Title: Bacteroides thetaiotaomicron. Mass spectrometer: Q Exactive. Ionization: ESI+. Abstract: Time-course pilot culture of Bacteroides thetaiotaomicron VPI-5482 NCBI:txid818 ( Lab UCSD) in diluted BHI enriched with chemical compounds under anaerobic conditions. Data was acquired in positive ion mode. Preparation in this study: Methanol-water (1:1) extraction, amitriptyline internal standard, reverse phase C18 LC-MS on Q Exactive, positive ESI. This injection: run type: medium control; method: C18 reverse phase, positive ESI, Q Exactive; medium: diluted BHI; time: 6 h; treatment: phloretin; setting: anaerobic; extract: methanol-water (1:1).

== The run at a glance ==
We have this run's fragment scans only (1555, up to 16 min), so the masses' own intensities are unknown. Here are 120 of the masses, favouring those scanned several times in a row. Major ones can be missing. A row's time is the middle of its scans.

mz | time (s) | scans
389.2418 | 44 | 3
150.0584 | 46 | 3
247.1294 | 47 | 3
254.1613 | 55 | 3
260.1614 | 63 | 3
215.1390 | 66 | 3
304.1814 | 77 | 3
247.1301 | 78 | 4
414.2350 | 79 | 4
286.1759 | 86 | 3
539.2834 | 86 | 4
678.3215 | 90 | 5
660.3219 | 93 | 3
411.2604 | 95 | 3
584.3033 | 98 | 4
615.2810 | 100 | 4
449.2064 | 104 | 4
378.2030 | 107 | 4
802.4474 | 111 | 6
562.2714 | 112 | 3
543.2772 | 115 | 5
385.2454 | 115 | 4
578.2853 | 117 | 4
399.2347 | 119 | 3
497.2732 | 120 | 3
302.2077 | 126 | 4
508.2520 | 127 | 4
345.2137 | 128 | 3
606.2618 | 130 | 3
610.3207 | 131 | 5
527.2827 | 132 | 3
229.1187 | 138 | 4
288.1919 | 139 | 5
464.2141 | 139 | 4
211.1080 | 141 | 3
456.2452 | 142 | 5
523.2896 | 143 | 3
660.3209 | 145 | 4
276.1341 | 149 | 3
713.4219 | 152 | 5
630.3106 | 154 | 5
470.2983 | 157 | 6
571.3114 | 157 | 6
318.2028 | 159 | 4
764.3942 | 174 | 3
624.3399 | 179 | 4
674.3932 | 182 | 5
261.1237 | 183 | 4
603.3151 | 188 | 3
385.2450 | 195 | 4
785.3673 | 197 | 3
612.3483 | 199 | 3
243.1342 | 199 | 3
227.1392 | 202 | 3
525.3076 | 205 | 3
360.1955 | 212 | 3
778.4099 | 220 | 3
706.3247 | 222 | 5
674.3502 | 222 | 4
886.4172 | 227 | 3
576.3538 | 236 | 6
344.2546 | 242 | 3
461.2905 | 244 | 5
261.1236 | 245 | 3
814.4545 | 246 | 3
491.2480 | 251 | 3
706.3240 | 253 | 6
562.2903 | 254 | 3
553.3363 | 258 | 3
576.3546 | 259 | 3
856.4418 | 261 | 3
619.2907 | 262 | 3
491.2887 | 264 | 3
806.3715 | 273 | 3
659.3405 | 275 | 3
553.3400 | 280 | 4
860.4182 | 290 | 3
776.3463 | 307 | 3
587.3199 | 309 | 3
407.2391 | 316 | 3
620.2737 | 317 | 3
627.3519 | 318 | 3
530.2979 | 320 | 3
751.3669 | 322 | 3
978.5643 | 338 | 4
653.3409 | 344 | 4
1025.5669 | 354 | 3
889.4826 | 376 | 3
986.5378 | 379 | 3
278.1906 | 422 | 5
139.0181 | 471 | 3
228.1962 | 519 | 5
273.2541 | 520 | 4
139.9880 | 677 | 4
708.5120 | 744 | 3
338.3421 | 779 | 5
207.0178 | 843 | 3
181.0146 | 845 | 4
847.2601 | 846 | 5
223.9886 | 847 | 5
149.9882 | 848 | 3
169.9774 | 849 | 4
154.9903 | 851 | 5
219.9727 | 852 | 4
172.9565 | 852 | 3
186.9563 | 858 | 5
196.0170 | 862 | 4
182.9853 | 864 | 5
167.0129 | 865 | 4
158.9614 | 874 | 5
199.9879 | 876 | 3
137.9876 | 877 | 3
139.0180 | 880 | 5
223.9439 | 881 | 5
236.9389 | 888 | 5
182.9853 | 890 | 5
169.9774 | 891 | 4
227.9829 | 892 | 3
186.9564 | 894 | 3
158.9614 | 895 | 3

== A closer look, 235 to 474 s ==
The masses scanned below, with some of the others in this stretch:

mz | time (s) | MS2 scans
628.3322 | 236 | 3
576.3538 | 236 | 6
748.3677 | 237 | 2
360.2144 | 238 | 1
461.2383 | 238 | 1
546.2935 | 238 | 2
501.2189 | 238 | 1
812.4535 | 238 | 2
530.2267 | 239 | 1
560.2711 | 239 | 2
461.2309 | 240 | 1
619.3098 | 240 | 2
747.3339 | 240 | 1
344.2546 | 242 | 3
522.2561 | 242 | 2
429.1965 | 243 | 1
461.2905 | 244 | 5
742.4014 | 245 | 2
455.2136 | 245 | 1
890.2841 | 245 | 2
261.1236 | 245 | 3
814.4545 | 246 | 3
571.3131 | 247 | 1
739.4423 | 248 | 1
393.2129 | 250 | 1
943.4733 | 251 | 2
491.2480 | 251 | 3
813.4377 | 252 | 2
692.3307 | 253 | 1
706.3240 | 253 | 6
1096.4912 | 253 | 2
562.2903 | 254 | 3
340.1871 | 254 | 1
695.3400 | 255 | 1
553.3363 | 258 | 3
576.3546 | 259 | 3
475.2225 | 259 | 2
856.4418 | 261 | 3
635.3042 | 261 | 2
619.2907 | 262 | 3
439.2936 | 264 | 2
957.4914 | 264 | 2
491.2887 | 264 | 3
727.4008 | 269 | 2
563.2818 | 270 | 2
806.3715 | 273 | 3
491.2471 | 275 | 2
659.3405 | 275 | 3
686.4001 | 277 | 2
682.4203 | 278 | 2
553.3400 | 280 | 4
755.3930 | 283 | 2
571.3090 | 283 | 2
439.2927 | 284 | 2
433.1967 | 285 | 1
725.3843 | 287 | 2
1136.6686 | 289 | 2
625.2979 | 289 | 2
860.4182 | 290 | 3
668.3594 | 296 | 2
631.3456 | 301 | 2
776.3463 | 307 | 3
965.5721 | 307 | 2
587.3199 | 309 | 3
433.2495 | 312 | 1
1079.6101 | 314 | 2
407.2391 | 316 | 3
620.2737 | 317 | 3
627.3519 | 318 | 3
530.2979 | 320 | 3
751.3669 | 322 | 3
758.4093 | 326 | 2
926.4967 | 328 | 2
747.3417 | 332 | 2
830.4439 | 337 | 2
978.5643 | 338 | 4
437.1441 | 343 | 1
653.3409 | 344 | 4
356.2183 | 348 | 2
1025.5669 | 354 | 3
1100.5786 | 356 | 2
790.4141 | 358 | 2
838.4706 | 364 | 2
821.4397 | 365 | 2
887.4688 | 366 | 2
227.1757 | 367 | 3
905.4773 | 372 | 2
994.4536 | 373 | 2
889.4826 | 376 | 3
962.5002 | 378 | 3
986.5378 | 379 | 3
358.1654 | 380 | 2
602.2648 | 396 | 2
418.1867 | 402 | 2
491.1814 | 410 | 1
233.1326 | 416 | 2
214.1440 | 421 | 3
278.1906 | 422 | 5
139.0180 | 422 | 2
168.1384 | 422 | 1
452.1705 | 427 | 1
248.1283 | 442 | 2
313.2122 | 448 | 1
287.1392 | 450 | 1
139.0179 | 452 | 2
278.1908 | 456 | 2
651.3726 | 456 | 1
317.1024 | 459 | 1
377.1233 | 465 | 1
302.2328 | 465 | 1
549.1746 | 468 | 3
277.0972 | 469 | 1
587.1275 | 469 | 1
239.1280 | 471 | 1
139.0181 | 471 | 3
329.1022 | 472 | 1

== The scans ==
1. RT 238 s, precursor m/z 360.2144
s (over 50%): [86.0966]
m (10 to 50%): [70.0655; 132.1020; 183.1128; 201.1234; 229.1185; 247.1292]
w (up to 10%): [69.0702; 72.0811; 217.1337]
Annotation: C16H30N3O6+; most likely C16H29N3O6 as [M+H]+. No structure assigned. Estimated probability 1.00.
Assigned peaks: m/z 247.1292 C10H19N2O5+ | m/z 229.1185 C10H17N2O4+ | m/z 217.1337 C13H17N2O+ | m/z 201.1234 C9H17N2O3+ | m/z 183.1128 C9H15N2O2+ | m/z 132.1020 C6H14NO2+ | m/z 86.0966 C5H12N+ | m/z 70.0655 C4H8N+ | m/z 69.0702 C5H9+
Structure candidates for C16H29N3O6 [M+H]+, most likely first: Ile-Asp-Ile, CCC(C)C(N)C(=O)NC(CC(=O)O)C(=O)NC(C(=O)O)C(C)CC 0.13 | Leu-Asp-Ile, CCC(C)C(NC(=O)C(CC(=O)O)NC(=O)C(N)CC(C)C)C(=O)O 0.08 | Ile-Asp-Leu, CCC(C)C(N)C(=O)NC(CC(=O)O)C(=O)NC(CC(C)C)C(=O)O 0.06 | Leu-Asp-Leu, CC(C)CC(N)C(=O)NC(CC(=O)O)C(=O)NC(CC(C)C)C(=O)O 0.06 | other 0.67

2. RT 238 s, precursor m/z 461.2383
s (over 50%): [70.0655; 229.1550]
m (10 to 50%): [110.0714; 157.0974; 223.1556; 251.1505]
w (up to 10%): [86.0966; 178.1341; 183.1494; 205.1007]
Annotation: Best ion formula, uncertain: C21H34N4NaO6+. Another ion of the same compound would help confirm this. Estimated probability 0.64.
Assigned peaks: m/z 251.1505 C12H19N4O2+ | m/z 229.1550 C11H21N2O3+ | m/z 223.1556 C11H19N4O+ | m/z 205.1007 C16H13+ | m/z 183.1494 C10H19N2O+ | m/z 178.1341 C10H16N3+ | m/z 157.0974 C7H13N2O2+ | m/z 110.0714 C5H8N3+ | m/z 86.0966 C5H12N+ | m/z 70.0655 C4H8N+

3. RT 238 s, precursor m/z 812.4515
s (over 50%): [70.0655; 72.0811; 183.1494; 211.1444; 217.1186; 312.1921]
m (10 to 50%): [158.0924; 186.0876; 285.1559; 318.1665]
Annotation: Best ion formula, uncertain: C36H62N9O12+. Estimated probability 0.74.
Assigned peaks: m/z 285.1559 C12H21N4O4+ | m/z 217.1186 C9H17N2O4+ | m/z 211.1444 C11H19N2O2+ | m/z 186.0876 C7H12N3O3+ | m/z 183.1494 C10H19N2O+ | m/z 158.0924 C6H12N3O2+ | m/z 72.0811 C4H10N+ | m/z 70.0655 C4H8N+

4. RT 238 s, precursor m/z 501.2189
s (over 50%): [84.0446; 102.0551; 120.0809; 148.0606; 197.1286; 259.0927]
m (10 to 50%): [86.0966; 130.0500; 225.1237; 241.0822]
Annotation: C21H33N4O10+; most likely C21H32N4O10 as [M+H]+. No structure assigned. Estimated probability 0.88.
Assigned peaks: m/z 259.0927 C10H15N2O6+ | m/z 241.0822 C10H13N2O5+ | m/z 225.1237 C11H17N2O3+ | m/z 197.1286 C10H17N2O2+ | m/z 148.0606 C5H10NO4+ | m/z 130.0500 C5H8NO3+ | m/z 120.0809 C8H10N+ | m/z 102.0551 C4H8NO2+ | m/z 86.0966 C5H12N+ | m/z 84.0446 C4H6NO+
Structure candidates for C21H32N4O10 [M+H]+, most likely first: CC(C)CC(NC(=O)C1CCC(=O)N1)C(=O)NC(CCC(=O)O)C(=O)NC(CCC(=O)O)C(=O)O (in silico) 0.13 | CCC(C)C(NC(=O)C1CCC(=O)N1)C(=O)NC(CCC(=O)O)C(=O)NC(CCC(=O)O)C(=O)O (in silico) 0.05 | other 0.82

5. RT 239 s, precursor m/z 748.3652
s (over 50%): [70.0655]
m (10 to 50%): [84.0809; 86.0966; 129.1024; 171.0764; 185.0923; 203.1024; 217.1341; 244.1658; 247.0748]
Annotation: Small ions: 171.0764 C7H11N2O3+, 129.1024 C6H13N2O+, 86.0966 C5H12N+, 84.0809 C5H10N+, 70.0655 C4H8N+. Formula candidates: C37H54N3O13+, score 0.12. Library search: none.

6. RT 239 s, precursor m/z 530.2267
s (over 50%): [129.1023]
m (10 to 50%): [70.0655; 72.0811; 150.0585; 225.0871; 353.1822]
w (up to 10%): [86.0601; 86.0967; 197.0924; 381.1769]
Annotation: Small ions: 129.1023 C6H13N2O+, 86.0967 C5H12N+, 86.0601 C4H8NO+, 72.0811 C4H10N+, 70.0655 C4H8N+. No formula scored well. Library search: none.

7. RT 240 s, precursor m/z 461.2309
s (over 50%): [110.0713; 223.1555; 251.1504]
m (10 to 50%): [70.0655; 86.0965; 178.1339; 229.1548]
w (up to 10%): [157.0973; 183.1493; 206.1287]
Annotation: Small ions: 157.0973 C7H13N2O2+, 110.0713 C5H8N3+, 86.0965 C5H12N+, 70.0655 C4H8N+. No formula scored well. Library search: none.

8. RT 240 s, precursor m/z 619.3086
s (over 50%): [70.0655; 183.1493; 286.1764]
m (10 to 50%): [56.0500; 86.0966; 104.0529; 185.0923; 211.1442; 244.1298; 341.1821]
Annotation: Small ions: 86.0966 C5H12N+, 70.0655 C4H8N+, 56.0500 C3H6N+. No formula scored well. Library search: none.

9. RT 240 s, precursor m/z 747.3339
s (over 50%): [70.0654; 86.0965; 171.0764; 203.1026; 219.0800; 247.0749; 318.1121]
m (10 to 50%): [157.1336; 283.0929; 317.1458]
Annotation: Small ions: 171.0764 C7H11N2O3+, 157.1336 C8H17N2O+, 86.0965 C5H12N+, 70.0654 C4H8N+. No formula scored well. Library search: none.

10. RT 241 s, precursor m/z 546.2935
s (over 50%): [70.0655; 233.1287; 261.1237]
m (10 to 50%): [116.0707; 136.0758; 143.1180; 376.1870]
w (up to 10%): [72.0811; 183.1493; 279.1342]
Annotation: [M+H]+ of C27H39N5O7; a weak lead is CC(N)C(=O)NC(C(=O)N1CCCC1C(=O)NC(Cc1ccc(O)cc1)C(=O)N1CCCC1C(=O)O)C(C)C or something close to it. Estimated probability 0.58. Class: Polypeptides.
Assigned peaks: m/z 376.1870 C19H26N3O5+ | m/z 279.1342 C14H19N2O4+ | m/z 261.1237 C14H17N2O3+ | m/z 233.1287 C13H17N2O2+ | m/z 183.1493 C10H19N2O+ | m/z 143.1180 C7H15N2O+ | m/z 136.0758 C8H10NO+ | m/z 116.0707 C5H10NO2+ | m/z 72.0811 C4H10N+ | m/z 70.0655 C4H8N+

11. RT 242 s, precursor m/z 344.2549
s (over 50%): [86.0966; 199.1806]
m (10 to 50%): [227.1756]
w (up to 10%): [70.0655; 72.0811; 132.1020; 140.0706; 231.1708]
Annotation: C17H34N3O4+; most likely C17H33N3O4 as [M+H]+. No structure assigned. Estimated probability 0.99.
Assigned peaks: m/z 227.1756 C12H23N2O2+ | m/z 199.1806 C11H23N2O+ | m/z 132.1020 C6H14NO2+ | m/z 86.0966 C5H12N+ | m/z 70.0655 C4H8N+
Structure candidates for C17H33N3O4 [M+H]+, most likely first: Ile-Ile-Val, CCC(C)C(N)C(=O)NC(C(=O)NC(C(=O)O)C(C)C)C(C)CC 0.18 | Leu-Ile-Val, CCC(C)C(NC(=O)C(N)CC(C)C)C(=O)NC(C(=O)O)C(C)C 0.07 | Ile-Leu-Val, CCC(C)C(N)C(=O)NC(CC(C)C)C(=O)NC(C(=O)O)C(C)C 0.07 | Leu-Leu-Val, CC(C)CC(N)C(=O)NC(CC(C)C)C(=O)NC(C(=O)O)C(C)C 0.05 | other 0.63

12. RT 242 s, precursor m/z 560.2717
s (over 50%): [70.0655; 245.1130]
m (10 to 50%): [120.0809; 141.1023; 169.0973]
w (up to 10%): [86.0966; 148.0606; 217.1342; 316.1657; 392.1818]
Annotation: Likely CC(N)C(=O)N1CCCC1C(=O)NC(Cc1ccccc1)C(=O)N1CCCC1C(=O)NC(CCC(=O)O)C(=O)O or a close isomer (C27H37N5O8, [M+H]+). Estimated probability 0.77. Class: Polypeptides.
Assigned peaks: m/z 392.1818 C19H26N3O6+ | m/z 316.1657 C17H22N3O3+ | m/z 245.1130 C10H17N2O5+ | m/z 217.1342 C13H17N2O+ | m/z 169.0973 C8H13N2O2+ | m/z 148.0606 C5H10NO4+ | m/z 141.1023 C7H13N2O+ | m/z 120.0809 C8H10N+ | m/z 86.0966 C5H12N+ | m/z 70.0655 C4H8N+

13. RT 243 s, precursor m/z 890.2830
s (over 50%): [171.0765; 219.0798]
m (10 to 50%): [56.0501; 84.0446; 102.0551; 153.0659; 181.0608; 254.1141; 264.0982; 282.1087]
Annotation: Small ions: 171.0765 C7H11N2O3+, 153.0659 C7H9N2O2+, 102.0551 C4H8NO2+, 84.0446 C4H6NO+, 56.0501 C3H6N+. No formula scored well. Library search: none.

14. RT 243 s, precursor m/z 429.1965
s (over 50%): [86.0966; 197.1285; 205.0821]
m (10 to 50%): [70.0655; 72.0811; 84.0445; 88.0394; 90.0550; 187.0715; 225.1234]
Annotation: Best ion formula, uncertain: C18H29N4O8+. This scan alone may not settle the call. Estimated probability 0.55.
Assigned peaks: m/z 225.1234 C11H17N2O3+ | m/z 205.0821 C7H13N2O5+ | m/z 197.1285 C10H17N2O2+ | m/z 187.0715 C7H11N2O4+ | m/z 90.0550 C3H8NO2+ | m/z 88.0394 C3H6NO2+ | m/z 86.0966 C5H12N+ | m/z 84.0445 C4H6NO+ | m/z 72.0811 C4H10N+ | m/z 70.0655 C4H8N+

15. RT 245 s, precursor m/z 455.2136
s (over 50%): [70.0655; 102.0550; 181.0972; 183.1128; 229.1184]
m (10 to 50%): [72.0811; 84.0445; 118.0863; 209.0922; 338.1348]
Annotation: C20H31N4O8+; most likely C20H30N4O8 as [M+H]+. No structure assigned. Estimated probability 0.87. Class: Polypeptides.
Assigned peaks: m/z 338.1348 C15H20N3O6+ | m/z 229.1184 C10H17N2O4+ | m/z 209.0922 C10H13N2O3+ | m/z 183.1128 C9H15N2O2+ | m/z 181.0972 C9H13N2O2+ | m/z 118.0863 C5H12NO2+ | m/z 102.0550 C4H8NO2+ | m/z 84.0445 C4H6NO+ | m/z 72.0811 C4H10N+ | m/z 70.0655 C4H8N+
Structure candidates for C20H32N4O9 [M+H-H2O]+, most likely first: CC(C)C(NC(=O)C(CCC(=O)O)NC(=O)C1CCCN1C(=O)C(N)CCC(=O)O)C(=O)O (in silico) 0.10 | other 0.90

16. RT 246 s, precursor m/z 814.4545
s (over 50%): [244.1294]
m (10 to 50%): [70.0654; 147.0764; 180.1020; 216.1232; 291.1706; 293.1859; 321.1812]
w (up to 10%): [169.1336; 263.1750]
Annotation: Small ions: 169.1336 C9H17N2O+, 147.0764 C5H11N2O3+, 70.0654 C4H8N+. No formula scored well. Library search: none.

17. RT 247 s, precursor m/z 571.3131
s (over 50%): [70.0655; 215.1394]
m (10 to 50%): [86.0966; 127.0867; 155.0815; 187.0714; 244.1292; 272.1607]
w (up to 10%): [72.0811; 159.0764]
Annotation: Small ions: 159.0764 C6H11N2O3+, 155.0815 C7H11N2O2+, 127.0867 C6H11N2O+, 86.0966 C5H12N+, 72.0811 C4H10N+, 70.0655 C4H8N+. Formula candidates: C30H43N4O7+, score 0.26. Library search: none.

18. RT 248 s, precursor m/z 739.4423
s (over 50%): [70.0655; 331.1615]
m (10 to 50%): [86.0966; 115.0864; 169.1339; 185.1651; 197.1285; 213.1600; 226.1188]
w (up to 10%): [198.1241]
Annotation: Small ions: 169.1339 C9H17N2O+, 115.0864 C5H11N2O+, 86.0966 C5H12N+, 70.0655 C4H8N+. No formula scored well. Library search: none.

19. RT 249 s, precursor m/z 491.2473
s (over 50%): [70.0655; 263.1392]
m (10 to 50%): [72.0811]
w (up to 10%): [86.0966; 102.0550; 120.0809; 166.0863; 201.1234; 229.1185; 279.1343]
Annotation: Small ions: 72.0811 C4H10N+, 70.0655 C4H8N+. No formula scored well. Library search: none.

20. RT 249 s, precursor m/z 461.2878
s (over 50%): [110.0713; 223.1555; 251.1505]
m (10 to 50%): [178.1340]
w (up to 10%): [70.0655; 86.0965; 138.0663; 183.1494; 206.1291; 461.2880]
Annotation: Small ions: 138.0663 C6H8N3O+, 110.0713 C5H8N3+, 86.0965 C5H12N+, 70.0655 C4H8N+. Formula candidates: C23H37N6O4+, score 0.26. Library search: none.

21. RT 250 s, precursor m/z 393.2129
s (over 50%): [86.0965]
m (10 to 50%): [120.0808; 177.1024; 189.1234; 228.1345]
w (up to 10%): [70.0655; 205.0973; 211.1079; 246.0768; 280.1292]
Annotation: [M+H]+ of C19H28N4O5; a weak lead is Leu-Asn-Phe, CC(C)CC(N)C(=O)NC(CC(N)=O)C(=O)NC(Cc1ccccc1)C(=O)O or something close to it. Estimated probability 0.52. Class: Polypeptides.
Assigned peaks: m/z 280.1292 C13H18N3O4+ | m/z 246.0768 C13H12NO4+ | m/z 228.1345 C10H18N3O3+ | m/z 211.1079 C10H15N2O3+ | m/z 205.0973 C11H13N2O2+ | m/z 189.1234 C8H17N2O3+ | m/z 177.1024 C10H13N2O+ | m/z 120.0808 C8H10N+ | m/z 86.0965 C5H12N+ | m/z 70.0655 C4H8N+
Structure candidates for C19H28N4O5 [M+H]+, most likely first: Leu-Asn-Phe, CC(C)CC(N)C(=O)NC(CC(N)=O)C(=O)NC(Cc1ccccc1)C(=O)O 0.30 | Ile-Asn-Phe, CCC(C)C(N)C(=O)NC(CC(N)=O)C(=O)NC(Cc1ccccc1)C(=O)O 0.10 | other 0.60

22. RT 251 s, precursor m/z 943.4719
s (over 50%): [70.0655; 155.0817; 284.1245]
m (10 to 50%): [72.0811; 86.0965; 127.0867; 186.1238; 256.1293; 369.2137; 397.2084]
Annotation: Best ion formula, uncertain: C40H67N10O16+. Estimated probability 0.74.
Assigned peaks: m/z 256.1293 C11H18N3O4+ | m/z 186.1238 C8H16N3O2+ | m/z 155.0817 C7H11N2O2+ | m/z 127.0867 C6H11N2O+ | m/z 86.0965 C5H12N+ | m/z 72.0811 C4H10N+ | m/z 70.0655 C4H8N+

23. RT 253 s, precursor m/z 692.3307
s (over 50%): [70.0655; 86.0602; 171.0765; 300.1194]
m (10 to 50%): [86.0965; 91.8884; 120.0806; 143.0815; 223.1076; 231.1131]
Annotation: Small ions: 171.0765 C7H11N2O3+, 143.0815 C6H11N2O2+, 120.0806 C8H10N+, 86.0965 C5H12N+, 86.0602 C4H8NO+, 70.0655 C4H8N+. No formula scored well. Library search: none.

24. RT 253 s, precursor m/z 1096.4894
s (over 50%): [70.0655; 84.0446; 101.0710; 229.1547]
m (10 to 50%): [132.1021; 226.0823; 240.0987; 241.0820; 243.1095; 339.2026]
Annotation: Small ions: 132.1021 C6H14NO2+, 101.0710 C4H9N2O+, 84.0446 C4H6NO+, 70.0655 C4H8N+. No formula scored well. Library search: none.

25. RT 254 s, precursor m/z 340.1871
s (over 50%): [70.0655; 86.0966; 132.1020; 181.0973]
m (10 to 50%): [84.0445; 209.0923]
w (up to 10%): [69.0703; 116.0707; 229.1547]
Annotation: [M+H]+ of C16H25N3O5; a weak lead is CCC(C)C(NC(=O)C1CCC(=O)N1)C(=O)N1CCCC1C(=O)O or something close to it. Estimated probability 0.51.
Assigned peaks: m/z 229.1547 C11H21N2O3+ | m/z 209.0923 C10H13N2O3+ | m/z 181.0973 C9H13N2O2+ | m/z 132.1020 C6H14NO2+ | m/z 116.0707 C5H10NO2+ | m/z 86.0966 C5H12N+ | m/z 84.0445 C4H6NO+ | m/z 70.0655 C4H8N+
Structure candidates for C16H25N3O5 [M+H]+, most likely first: CCC(C)C(NC(=O)C1CCC(=O)N1)C(=O)N1CCCC1C(=O)O 0.06 | CC(C)CC(NC(=O)C1CCCN1C(=O)C1CCC(=O)N1)C(=O)O (in silico) 0.03 | CCC(C)C(NC(=O)C1CCCN1C(=O)C1CCC(=O)N1)C(=O)O (in silico) 0.03 | other 0.88

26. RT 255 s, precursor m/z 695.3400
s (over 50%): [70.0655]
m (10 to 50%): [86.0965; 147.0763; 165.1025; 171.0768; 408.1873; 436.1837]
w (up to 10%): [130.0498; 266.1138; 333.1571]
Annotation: Best ion formula, uncertain: C30H47N8O11+. Estimated probability 0.72.
Assigned peaks: m/z 436.1837 C19H26N5O7+ | m/z 266.1138 C12H16N3O4+ | m/z 171.0768 C7H11N2O3+ | m/z 165.1025 C9H13N2O+ | m/z 147.0763 C5H11N2O3+ | m/z 130.0498 C5H8NO3+ | m/z 86.0965 C5H12N+ | m/z 70.0655 C4H8N+

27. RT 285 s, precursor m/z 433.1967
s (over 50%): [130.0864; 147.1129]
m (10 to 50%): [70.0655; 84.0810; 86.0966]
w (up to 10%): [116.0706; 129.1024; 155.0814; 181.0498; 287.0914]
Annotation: Best ion formula, uncertain: C22H29N2O7+. Estimated probability 0.53.
Assigned peaks: m/z 287.0914 C16H15O5+ | m/z 181.0498 C9H9O4+ | m/z 155.0814 C7H11N2O2+ | m/z 147.1129 C6H15N2O2+ | m/z 130.0864 C6H12NO2+ | m/z 129.1024 C6H13N2O+ | m/z 116.0706 C5H10NO2+ | m/z 86.0966 C5H12N+ | m/z 84.0810 C5H10N+ | m/z 70.0655 C4H8N+

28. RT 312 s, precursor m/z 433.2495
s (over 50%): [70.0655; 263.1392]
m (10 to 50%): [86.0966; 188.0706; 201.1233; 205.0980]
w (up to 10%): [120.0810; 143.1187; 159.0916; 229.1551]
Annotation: Small ions: 120.0810 C8H10N+, 86.0966 C5H12N+, 70.0655 C4H8N+. Formula candidates: C27H33N2O3+, score 0.42. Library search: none.

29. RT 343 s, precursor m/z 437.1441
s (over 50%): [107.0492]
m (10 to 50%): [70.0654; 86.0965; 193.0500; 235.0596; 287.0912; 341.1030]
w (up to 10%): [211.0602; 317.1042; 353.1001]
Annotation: Small ions: 107.0492 C7H7O+, 86.0965 C5H12N+, 70.0654 C4H8N+. Formula candidates: C20H22N4NaO6+, score 0.09. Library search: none.

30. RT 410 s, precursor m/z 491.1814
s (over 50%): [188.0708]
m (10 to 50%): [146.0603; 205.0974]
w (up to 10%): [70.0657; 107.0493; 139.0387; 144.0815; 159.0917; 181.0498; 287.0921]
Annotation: Formula candidates: C27H27N2O7+, score 0.38. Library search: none.

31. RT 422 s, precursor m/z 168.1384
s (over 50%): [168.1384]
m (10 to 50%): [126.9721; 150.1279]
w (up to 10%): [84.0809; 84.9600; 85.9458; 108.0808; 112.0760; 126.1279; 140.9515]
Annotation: Ion formula C10H18NO+; adduct and structure open. Estimated probability 0.99.
Assigned peaks: m/z 168.1384 precursor | m/z 150.1279 C10H16N+ loss of H2O | m/z 126.1279 C8H16N+ loss of C2H2O | m/z 112.0760 C6H10NO+ loss of C4H8 | m/z 108.0808 C7H10N+ loss of C3H8O | m/z 84.0809 C5H10N+ loss of C5H8O

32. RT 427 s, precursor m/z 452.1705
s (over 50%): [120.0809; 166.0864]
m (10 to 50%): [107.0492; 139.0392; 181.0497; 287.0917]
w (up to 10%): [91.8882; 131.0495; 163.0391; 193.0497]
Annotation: Formula candidates: C25H26NO7+, score 0.68; C17H30N3O9S+, score 0.31. Under C25H26NO7+: assigned ions: 287.0917 C16H15O5+, 193.0497 C10H9O4+, 181.0497 C9H9O4+, 166.0864 C9H12NO2+, 139.0392 C7H7O3+, 120.0809 C8H10N+, 107.0492 C7H7O+. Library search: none.

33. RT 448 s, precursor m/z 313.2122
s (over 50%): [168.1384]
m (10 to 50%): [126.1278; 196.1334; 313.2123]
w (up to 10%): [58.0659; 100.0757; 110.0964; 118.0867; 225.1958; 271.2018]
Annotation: Best ion formula, uncertain: C16H29N2O4+. Estimated probability 0.66.
Assigned peaks: m/z 313.2123 precursor | m/z 271.2018 C14H27N2O3+ loss of C2H2O | m/z 196.1334 C11H18NO2+ | m/z 168.1384 C10H18NO+ | m/z 126.1278 C8H16N+ | m/z 110.0964 C7H12N+ | m/z 100.0757 C5H10NO+

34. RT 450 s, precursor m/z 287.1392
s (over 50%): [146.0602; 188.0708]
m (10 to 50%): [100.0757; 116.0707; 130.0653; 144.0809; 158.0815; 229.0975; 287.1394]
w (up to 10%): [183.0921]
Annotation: Ion formula C16H19N2O3+; adduct and structure open. Estimated probability 1.00.
Assigned peaks: m/z 287.1394 precursor | m/z 229.0975 C13H13N2O2+ loss of C3H6O | m/z 188.0708 C11H10NO2+ loss of C5H9NO | m/z 183.0921 C12H11N2+ | m/z 158.0815 C7H12NO3+ | m/z 146.0602 C9H8NO+ | m/z 144.0809 C10H10N+ | m/z 130.0653 C9H8N+ | m/z 116.0707 C5H10NO2+ | m/z 100.0757 C5H10NO+

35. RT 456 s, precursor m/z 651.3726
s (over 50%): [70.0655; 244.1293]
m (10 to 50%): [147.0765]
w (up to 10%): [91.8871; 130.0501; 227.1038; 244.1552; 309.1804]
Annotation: Best ion formula, uncertain: C31H51N6O9+. Estimated probability 0.77.
Assigned peaks: m/z 309.1804 C16H25N2O4+ | m/z 244.1293 C10H18N3O4+ | m/z 227.1038 C11H11N6+ | m/z 147.0765 C5H11N2O3+ | m/z 130.0501 C5H8NO3+ | m/z 70.0655 C4H8N+

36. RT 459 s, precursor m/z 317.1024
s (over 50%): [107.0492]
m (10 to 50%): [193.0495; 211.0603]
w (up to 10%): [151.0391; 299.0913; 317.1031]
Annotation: C17H17O6+; most likely C17H16O6 as [M+H]+. No structure assigned. Estimated probability 0.93.
Assigned peaks: m/z 317.1031 precursor | m/z 211.0603 C10H11O5+ | m/z 193.0495 C10H9O4+ | m/z 151.0391 C8H7O3+ | m/z 107.0492 C7H7O+

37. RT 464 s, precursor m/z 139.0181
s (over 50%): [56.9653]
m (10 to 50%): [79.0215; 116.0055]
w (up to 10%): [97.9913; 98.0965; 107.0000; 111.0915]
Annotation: Likely calcium adduct ion: CaC4H7N2O+. Estimated probability 0.92.

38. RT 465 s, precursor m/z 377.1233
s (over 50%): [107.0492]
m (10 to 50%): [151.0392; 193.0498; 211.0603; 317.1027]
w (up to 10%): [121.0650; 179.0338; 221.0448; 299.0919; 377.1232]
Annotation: Best ion formula, uncertain: C19H21O8+. Estimated probability 0.83.
Assigned peaks: m/z 377.1232 precursor | m/z 317.1027 C17H17O6+ loss of C2H4O2 | m/z 299.0919 C17H15O5+ loss of C2H6O3 | m/z 211.0603 C10H11O5+ | m/z 193.0498 C10H9O4+ | m/z 151.0392 C8H7O3+ | m/z 121.0650 C8H9O+ | m/z 107.0492 C7H7O+

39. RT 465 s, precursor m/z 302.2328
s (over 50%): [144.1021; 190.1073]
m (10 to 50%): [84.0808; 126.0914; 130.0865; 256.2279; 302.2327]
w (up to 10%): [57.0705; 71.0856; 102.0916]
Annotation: C16H32NO4+; most likely C16H31NO4 as [M+H]+. No structure assigned. Estimated probability 0.98. Class: Carboxylic acids and derivatives.
Assigned peaks: m/z 302.2327 precursor | m/z 256.2279 C15H30NO2+ loss of CH2O2 | m/z 190.1073 C8H16NO4+ | m/z 144.1021 C7H14NO2+ | m/z 130.0865 C6H12NO2+ | m/z 126.0914 C7H12NO+ | m/z 102.0916 C5H12NO+ | m/z 84.0808 C5H10N+ | m/z 71.0856 C5H11+ | m/z 57.0705 C4H9+

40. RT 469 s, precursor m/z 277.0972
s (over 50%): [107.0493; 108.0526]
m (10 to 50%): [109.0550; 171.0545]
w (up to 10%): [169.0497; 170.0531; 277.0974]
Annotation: Small ions: 107.0493 C7H7O+. No formula scored well. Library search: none.

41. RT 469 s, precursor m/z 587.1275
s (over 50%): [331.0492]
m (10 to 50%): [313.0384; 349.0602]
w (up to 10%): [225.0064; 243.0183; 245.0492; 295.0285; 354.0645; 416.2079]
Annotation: Formula candidates: C26H27N4O8S2+, score 0.14. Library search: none.

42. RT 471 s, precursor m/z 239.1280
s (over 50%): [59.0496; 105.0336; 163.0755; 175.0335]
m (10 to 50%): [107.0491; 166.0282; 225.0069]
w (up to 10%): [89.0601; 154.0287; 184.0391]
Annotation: Best ion formula, uncertain: C13H19O4+. Estimated probability 0.82.
Assigned peaks: m/z 163.0755 C10H11O2+ loss of C3H8O2 | m/z 107.0491 C7H7O+ | m/z 105.0336 C7H5O+ | m/z 89.0601 C4H9O2+ | m/z 59.0496 C3H7O+
Structure candidates for C13H18O4 [M+H]+, most likely first: 1-(2-hydroxypropoxy)propan-2-yl benzoate, CC(O)COCC(C)OC(=O)c1ccccc1 0.13 | 3-(3-hydroxypropoxy)propyl benzoate, O=C(OCCCOCCCO)c1ccccc1 0.04 | other 0.83

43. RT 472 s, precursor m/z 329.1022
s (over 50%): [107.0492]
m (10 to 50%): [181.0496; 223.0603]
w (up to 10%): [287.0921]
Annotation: Ion formula C18H17O6+; adduct and structure open. Estimated probability 0.99.
Assigned peaks: m/z 223.0603 C11H11O5+ | m/z 181.0496 C9H9O4+ | m/z 107.0492 C7H7O+

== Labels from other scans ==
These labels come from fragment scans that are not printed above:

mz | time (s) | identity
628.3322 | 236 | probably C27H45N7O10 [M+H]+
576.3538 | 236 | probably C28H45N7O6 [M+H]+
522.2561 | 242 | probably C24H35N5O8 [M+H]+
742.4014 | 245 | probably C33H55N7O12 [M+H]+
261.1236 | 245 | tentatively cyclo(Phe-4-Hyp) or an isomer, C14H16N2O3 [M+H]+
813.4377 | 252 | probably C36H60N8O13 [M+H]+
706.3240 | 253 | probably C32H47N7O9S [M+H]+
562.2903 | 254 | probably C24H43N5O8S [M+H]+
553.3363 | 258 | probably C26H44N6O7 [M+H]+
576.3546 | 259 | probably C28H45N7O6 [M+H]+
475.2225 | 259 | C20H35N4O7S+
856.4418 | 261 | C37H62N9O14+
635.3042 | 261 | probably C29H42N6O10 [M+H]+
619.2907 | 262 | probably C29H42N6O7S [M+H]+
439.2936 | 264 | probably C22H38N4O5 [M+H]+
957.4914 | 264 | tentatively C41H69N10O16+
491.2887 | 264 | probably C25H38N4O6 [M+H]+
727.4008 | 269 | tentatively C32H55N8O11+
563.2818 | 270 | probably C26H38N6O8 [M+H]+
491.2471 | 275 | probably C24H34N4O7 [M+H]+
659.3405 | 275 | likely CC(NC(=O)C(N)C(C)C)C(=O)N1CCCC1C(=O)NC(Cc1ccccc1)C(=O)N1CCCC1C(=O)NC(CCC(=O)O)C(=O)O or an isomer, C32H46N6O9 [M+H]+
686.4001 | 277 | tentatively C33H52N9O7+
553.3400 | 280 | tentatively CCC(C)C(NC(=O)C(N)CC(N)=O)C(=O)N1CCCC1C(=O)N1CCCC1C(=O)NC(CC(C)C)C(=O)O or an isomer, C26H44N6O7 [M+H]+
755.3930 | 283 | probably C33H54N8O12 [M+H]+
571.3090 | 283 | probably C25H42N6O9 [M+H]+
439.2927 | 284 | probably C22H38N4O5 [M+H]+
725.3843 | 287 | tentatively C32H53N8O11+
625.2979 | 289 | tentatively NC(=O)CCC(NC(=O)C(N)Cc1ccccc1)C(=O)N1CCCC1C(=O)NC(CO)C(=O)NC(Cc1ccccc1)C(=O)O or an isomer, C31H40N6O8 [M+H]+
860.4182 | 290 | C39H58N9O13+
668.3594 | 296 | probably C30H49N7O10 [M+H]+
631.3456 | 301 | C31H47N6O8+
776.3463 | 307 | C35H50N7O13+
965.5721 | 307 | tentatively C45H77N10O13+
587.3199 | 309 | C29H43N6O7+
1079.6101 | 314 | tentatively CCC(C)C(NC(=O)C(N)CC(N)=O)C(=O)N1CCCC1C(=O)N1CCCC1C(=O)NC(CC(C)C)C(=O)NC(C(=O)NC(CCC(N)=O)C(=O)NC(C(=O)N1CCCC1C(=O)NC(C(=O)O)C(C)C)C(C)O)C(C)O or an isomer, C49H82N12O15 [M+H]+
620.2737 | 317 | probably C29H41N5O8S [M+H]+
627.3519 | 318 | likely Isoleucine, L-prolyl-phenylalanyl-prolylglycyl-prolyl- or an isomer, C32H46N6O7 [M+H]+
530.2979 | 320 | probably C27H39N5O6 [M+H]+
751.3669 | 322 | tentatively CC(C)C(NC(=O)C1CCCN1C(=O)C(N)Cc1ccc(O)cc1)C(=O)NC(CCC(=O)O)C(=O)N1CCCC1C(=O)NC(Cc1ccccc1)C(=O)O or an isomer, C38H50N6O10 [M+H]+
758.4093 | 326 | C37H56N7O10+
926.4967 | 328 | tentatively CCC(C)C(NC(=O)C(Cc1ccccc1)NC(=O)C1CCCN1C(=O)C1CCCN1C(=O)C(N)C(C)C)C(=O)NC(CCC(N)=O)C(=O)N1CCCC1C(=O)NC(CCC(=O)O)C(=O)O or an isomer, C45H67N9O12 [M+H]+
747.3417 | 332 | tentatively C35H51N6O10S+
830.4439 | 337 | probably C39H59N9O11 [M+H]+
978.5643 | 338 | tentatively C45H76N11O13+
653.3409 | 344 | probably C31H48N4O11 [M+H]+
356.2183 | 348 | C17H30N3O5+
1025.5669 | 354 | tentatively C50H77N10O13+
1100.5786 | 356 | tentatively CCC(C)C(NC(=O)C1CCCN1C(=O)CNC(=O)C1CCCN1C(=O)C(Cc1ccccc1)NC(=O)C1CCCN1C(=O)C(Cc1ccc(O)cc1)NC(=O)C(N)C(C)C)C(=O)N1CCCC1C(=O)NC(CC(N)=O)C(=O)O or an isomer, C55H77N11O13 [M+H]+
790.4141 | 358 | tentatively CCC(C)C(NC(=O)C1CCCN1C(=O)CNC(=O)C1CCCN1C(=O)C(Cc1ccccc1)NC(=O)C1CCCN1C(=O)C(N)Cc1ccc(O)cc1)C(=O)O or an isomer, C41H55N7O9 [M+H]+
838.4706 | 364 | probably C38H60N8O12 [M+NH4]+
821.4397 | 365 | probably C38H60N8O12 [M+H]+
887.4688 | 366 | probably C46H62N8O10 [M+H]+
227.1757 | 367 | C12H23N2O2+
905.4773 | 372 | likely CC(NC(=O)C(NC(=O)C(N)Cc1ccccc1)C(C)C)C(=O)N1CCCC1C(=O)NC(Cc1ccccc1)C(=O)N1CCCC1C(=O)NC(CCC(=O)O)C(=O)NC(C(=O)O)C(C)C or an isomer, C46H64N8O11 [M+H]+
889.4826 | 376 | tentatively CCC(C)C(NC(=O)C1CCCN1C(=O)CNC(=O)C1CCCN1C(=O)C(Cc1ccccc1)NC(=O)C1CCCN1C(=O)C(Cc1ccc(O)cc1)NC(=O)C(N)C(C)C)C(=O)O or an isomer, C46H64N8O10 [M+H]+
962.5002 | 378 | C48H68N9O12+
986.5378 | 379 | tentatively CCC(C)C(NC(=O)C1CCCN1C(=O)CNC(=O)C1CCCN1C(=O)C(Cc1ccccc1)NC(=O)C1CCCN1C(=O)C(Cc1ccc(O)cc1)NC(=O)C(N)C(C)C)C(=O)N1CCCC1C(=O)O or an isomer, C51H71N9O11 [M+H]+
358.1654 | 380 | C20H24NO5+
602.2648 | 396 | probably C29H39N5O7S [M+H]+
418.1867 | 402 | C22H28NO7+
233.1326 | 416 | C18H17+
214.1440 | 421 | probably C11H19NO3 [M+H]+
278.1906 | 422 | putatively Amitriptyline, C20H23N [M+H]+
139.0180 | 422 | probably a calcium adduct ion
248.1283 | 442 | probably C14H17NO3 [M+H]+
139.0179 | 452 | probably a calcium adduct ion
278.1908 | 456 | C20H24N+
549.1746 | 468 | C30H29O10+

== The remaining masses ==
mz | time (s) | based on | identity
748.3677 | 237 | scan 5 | no label
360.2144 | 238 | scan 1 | probably C16H29N3O6 [M+H]+
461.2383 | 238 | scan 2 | tentatively C21H34N4NaO6+
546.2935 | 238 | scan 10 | tentatively CC(N)C(=O)NC(C(=O)N1CCCC1C(=O)NC(Cc1ccc(O)cc1)C(=O)N1CCCC1C(=O)O)C(C)C or an isomer, C27H39N5O7 [M+H]+
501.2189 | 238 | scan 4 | probably C21H32N4O10 [M+H]+
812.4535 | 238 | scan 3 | tentatively C36H62N9O12+
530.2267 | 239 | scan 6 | no label
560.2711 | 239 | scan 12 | likely CC(N)C(=O)N1CCCC1C(=O)NC(Cc1ccccc1)C(=O)N1CCCC1C(=O)NC(CCC(=O)O)C(=O)O or an isomer, C27H37N5O8 [M+H]+
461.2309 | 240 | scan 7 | no label
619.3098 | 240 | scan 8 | no label
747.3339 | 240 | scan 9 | no label
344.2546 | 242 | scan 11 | probably C17H33N3O4 [M+H]+
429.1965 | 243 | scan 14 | tentatively C18H29N4O8+
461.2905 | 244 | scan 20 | no label
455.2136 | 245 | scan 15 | probably C20H30N4O8 [M+H]+
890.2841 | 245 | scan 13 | no label
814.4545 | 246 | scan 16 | no label
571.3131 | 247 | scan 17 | no label
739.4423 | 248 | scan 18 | no label
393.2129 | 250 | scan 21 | tentatively Leu-Asn-Phe or an isomer, C19H28N4O5 [M+H]+
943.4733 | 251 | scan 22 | tentatively C40H67N10O16+
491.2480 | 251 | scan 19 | no label
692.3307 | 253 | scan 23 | no label
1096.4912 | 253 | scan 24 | no label
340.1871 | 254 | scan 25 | tentatively CCC(C)C(NC(=O)C1CCC(=O)N1)C(=O)N1CCCC1C(=O)O or an isomer, C16H25N3O5 [M+H]+
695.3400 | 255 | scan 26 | tentatively C30H47N8O11+
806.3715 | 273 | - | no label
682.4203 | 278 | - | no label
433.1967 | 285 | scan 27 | tentatively C22H29N2O7+
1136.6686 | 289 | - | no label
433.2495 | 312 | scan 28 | no label
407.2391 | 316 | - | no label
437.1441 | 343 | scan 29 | no label
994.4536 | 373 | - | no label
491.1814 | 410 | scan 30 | no label
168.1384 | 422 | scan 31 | C10H18NO+
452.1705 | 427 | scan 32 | no label
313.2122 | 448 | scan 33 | tentatively C16H29N2O4+
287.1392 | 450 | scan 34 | C16H19N2O3+
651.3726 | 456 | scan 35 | tentatively C31H51N6O9+
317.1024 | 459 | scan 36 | probably C17H16O6 [M+H]+
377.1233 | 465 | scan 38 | tentatively C19H21O8+
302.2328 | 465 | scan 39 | probably C16H31NO4 [M+H]+
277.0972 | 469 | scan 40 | no label
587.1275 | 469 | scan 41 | no label
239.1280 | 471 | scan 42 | tentatively C13H19O4+
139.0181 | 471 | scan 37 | probably a calcium adduct ion
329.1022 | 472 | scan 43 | C18H17O6+